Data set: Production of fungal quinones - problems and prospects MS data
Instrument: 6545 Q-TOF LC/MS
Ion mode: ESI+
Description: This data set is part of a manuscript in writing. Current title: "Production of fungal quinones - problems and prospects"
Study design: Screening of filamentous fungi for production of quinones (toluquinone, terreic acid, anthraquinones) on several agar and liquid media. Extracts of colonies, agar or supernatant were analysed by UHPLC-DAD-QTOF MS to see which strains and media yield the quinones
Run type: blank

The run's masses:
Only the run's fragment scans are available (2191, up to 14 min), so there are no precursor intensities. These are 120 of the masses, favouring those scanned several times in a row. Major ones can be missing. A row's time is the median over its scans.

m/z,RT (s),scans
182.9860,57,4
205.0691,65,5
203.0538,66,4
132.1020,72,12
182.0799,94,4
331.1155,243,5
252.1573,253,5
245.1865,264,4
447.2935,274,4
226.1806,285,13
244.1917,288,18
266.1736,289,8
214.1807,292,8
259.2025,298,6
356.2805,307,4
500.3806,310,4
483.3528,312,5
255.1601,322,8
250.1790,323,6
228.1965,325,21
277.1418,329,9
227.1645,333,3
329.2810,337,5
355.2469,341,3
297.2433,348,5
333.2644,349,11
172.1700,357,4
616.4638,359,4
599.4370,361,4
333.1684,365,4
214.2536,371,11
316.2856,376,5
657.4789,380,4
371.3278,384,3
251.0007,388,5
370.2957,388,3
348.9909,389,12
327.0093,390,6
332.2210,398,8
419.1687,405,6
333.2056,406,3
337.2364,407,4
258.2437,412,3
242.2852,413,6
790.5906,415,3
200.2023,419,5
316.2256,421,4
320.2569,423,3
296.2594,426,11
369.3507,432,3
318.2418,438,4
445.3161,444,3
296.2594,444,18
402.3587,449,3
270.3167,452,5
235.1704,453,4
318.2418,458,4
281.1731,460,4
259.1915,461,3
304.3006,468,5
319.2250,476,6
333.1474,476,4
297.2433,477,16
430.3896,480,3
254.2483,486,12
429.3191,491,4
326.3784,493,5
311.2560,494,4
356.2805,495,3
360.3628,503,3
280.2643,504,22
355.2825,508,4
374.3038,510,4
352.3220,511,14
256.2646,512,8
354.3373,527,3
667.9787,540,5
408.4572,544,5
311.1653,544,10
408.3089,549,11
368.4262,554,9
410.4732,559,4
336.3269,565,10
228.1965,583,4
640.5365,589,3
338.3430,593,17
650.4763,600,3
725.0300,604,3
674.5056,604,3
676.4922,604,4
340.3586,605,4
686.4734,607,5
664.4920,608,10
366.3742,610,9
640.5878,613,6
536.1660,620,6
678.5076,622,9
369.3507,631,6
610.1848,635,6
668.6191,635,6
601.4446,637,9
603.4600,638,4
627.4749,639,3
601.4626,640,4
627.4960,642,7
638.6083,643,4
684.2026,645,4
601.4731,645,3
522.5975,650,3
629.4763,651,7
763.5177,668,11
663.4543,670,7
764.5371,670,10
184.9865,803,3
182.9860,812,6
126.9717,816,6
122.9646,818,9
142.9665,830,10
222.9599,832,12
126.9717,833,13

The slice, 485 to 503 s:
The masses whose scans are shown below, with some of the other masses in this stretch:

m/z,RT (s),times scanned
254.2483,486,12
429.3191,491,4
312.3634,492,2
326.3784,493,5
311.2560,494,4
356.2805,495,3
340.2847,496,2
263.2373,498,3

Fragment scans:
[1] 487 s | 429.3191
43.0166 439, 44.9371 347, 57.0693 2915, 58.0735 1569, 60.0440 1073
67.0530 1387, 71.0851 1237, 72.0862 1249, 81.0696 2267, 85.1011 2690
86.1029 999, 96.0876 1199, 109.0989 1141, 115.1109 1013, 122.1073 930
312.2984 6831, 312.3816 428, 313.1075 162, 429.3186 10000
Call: Low-mass fragments fit 85.1011 C6H13+, 81.0696 C6H9+, 71.0851 C5H11+, 60.0440 C2H6NO+, 57.0693 C4H9+.

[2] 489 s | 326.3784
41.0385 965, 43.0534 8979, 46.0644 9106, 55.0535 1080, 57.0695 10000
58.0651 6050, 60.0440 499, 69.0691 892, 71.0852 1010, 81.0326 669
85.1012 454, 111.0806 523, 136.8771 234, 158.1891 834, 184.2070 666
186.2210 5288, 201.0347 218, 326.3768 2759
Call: [M]+ of C22H48N; probably Didecyl-dimethylammonium, CCCCCCCCCC[N+](C)(C)CCCCCCCCCC or a near isomer. (p = 0.72). Likely class: Organonitrogen compounds.
Annotated peaks:
  326.3768: C22H48N+ (precursor)
  186.2210: C12H28N+ (loss of C10H20)
  158.1891: C10H24N+ (loss of C12H24)
  85.1012: C6H13+
  71.0852: C5H11+
  69.0691: C5H9+
  58.0651: C3H8N+
  57.0695: C4H9+
  55.0535: C4H7+
  46.0644: C2H8N+
  43.0534: C3H7+
  41.0385: C3H5+

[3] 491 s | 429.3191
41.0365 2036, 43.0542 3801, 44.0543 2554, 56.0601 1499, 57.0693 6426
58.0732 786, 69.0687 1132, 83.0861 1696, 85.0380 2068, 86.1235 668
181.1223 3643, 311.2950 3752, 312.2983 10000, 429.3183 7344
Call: Low-mass fragments fit 57.0693 C4H9+, 43.0542 C3H7+.

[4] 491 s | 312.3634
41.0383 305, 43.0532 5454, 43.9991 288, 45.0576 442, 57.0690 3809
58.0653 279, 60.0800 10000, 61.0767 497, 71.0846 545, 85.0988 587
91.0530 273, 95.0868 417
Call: [M]+ of C21H46N; a weak lead is trimethyl(octadecyl)azanium, CCCCCCCCCCCCCCCCCC[N+](C)(C)C or something close to it. (p = 0.64). Likely class: Organonitrogen compounds.
Annotated peaks:
  71.0846: C5H11+
  60.0800: C3H10N+
  57.0690: C4H9+
  43.0532: C3H7+

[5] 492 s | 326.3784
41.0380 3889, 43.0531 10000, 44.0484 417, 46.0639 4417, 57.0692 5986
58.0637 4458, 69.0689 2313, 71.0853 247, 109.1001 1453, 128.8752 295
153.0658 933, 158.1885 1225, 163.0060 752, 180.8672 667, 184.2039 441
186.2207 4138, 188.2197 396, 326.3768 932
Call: Low-mass fragments fit 109.1001 C8H13+, 69.0689 C5H9+, 57.0692 C4H9+, 41.0380 C3H5+.

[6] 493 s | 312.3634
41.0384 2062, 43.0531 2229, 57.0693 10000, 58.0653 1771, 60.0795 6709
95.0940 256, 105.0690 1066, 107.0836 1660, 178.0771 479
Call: Low-mass fragments fit 105.0690 C8H9+, 58.0653 C3H8N+, 57.0693 C4H9+, 41.0384 C3H5+.

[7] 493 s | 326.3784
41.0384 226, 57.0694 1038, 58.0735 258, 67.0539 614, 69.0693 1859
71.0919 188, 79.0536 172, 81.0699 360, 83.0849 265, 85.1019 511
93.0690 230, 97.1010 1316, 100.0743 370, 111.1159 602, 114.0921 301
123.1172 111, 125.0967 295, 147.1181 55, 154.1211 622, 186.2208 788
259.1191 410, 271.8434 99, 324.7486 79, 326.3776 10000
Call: [M]+ of C22H48N; a weak lead is Didecyl-dimethylammonium, CCCCCCCCCC[N+](C)(C)CCCCCCCCCC or something close to it. (p = 0.61). Likely class: Organonitrogen compounds. This scan alone may not settle the call.
Annotated peaks:
  326.3776: C22H48N+ (precursor)
  186.2208: C12H28N+ (loss of C10H20)
  111.1159: C8H15+
  97.1010: C7H13+
  85.1019: C6H13+
  83.0849: C6H11+
  69.0693: C5H9+
  57.0694: C4H9+
  41.0384: C3H5+

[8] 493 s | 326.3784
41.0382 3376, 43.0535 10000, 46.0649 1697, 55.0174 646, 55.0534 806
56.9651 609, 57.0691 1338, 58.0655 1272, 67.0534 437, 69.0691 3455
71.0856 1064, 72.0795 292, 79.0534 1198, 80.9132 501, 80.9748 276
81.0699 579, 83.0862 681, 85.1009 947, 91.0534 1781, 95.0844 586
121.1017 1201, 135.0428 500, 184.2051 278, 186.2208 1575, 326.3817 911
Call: [M]+ of C22H48N; a weak lead is Didecyl-dimethylammonium, CCCCCCCCCC[N+](C)(C)CCCCCCCCCC or something close to it. (p = 0.63). Likely class: Organonitrogen compounds. This scan alone may not settle the call.
Annotated peaks:
  186.2208: C12H28N+ (loss of C10H20)
  85.1009: C6H13+
  83.0862: C6H11+
  71.0856: C5H11+
  69.0691: C5H9+
  58.0655: C3H8N+
  57.0691: C4H9+
  55.0534: C4H7+
  46.0649: C2H8N+
  43.0535: C3H7+
  41.0382: C3H5+

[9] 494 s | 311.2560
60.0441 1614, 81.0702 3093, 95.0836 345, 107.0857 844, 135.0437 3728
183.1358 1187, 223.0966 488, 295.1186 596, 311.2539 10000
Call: Low-mass fragments fit 107.0857 C8H11+, 81.0702 C6H9+, 60.0441 C2H6NO+.

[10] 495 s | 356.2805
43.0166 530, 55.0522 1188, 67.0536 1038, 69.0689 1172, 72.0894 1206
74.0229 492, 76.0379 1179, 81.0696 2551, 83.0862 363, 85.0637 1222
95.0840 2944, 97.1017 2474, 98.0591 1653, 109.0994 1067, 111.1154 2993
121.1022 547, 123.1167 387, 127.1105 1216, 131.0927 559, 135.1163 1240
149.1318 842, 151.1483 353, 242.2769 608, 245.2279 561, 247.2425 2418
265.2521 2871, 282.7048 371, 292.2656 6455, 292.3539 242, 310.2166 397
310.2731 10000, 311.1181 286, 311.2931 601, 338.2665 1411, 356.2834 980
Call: The ion is C20H38NO4+. (p = 0.99).
Annotated peaks:
  338.2665: C20H36NO3+ (loss of H2O)
  310.2731: C19H36NO2+ (loss of CH2O2)
  265.2521: C18H33O+ (loss of C2H5NO3)
  149.1318: C11H17+
  135.1163: C10H15+
  127.1105: C8H15O+
  98.0591: C5H8NO+
  97.1017: C7H13+
  85.0637: C5H9O+
  81.0696: C6H9+
  74.0229: C2H4NO2+
  69.0689: C5H9+
  67.0536: C5H7+
Ranked candidates for C20H37NO4 [M+H]+:
  18-(carboxymethylamino)octadec-9-enoic acid, O=C(O)CCCCCCCC=CCCCCCCCCNCC(=O)O: 0.23
  something else: 0.77

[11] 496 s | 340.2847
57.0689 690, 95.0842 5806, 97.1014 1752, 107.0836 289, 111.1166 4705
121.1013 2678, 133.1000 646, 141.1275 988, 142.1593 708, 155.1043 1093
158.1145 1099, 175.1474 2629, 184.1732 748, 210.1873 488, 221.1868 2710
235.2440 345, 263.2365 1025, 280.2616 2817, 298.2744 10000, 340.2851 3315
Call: Mass differences fit C2H4O2 to 280.2616. Low-mass fragments fit 142.1593 C9H20N+, 141.1275 C9H17O+, 133.1000 C10H13+, 121.1013 C9H13+, 111.1166 C8H15+, 97.1014 C7H13+, 57.0689 C4H9+.

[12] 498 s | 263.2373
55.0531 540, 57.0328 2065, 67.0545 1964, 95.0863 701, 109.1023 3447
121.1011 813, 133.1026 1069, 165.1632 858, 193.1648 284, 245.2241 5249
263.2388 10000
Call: Mass differences fit H2O to 245.2241. Low-mass fragments fit 165.1632 C12H21+, 121.1011 C9H13+, 67.0545 C5H7+, 57.0328 C3H5O+.

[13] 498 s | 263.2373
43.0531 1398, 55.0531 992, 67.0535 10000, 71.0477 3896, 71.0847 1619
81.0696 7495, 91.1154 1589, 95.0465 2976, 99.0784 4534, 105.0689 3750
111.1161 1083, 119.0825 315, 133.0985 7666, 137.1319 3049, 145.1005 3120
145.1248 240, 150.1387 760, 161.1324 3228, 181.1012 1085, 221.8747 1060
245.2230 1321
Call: The ion is C18H31O+. (p = 0.97).
Annotated peaks:
  161.1324: C12H17+ (loss of C6H14O)
  137.1319: C10H17+ (loss of C8H14O)
  111.1161: C8H15+ (loss of C10H16O)
  105.0689: C8H9+ (loss of C10H22O)
  81.0696: C6H9+ (loss of C12H22O)
  71.0847: C5H11+ (loss of C13H20O)
  67.0535: C5H7+ (loss of C13H24O)
  55.0531: C4H7+
  43.0531: C3H7+

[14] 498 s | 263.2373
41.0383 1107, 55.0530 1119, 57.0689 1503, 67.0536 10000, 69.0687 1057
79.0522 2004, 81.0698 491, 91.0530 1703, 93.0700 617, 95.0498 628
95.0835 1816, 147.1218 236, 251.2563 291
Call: The ion is C18H31O+. This scan alone may not settle the call. (p = 0.95).
Annotated peaks:
  95.0498: C6H7O+ (loss of C12H24)
  93.0700: C7H9+ (loss of C11H22O)
  91.0530: C7H7+ (loss of C11H24O)
  81.0698: C6H9+ (loss of C12H22O)
  69.0687: C5H9+ (loss of C13H22O)
  67.0536: C5H7+ (loss of C13H24O)
  57.0689: C4H9+
  41.0383: C3H5+

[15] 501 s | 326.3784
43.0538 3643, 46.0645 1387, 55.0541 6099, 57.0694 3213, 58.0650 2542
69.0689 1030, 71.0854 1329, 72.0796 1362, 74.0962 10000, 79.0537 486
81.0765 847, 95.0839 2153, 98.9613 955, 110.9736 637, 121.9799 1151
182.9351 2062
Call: [M]+ of C22H48N; a weak lead is Didecyl-dimethylammonium, CCCCCCCCCC[N+](C)(C)CCCCCCCCCC or something close to it. This scan alone may not settle the call. (p = 0.58).
Annotated peaks:
  74.0962: C4H12N+
  72.0796: C4H10N+
  71.0854: C5H11+
  69.0689: C5H9+
  58.0650: C3H8N+
  57.0694: C4H9+
  55.0541: C4H7+
  46.0645: C2H8N+
  43.0538: C3H7+

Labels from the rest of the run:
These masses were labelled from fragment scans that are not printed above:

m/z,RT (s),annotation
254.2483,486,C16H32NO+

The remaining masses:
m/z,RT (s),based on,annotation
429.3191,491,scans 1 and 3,no label
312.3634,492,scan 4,"tentatively trimethyl(octadecyl)azanium or an isomer, C21H46N [M]+, usually a lab contaminant"
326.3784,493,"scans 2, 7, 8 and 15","likely Didecyl-dimethylammonium or an isomer, C22H48N [M]+, usually a lab contaminant"
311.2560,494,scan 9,no label
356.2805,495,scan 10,C20H38NO4+
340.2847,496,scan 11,no label
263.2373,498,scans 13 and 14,C18H31O+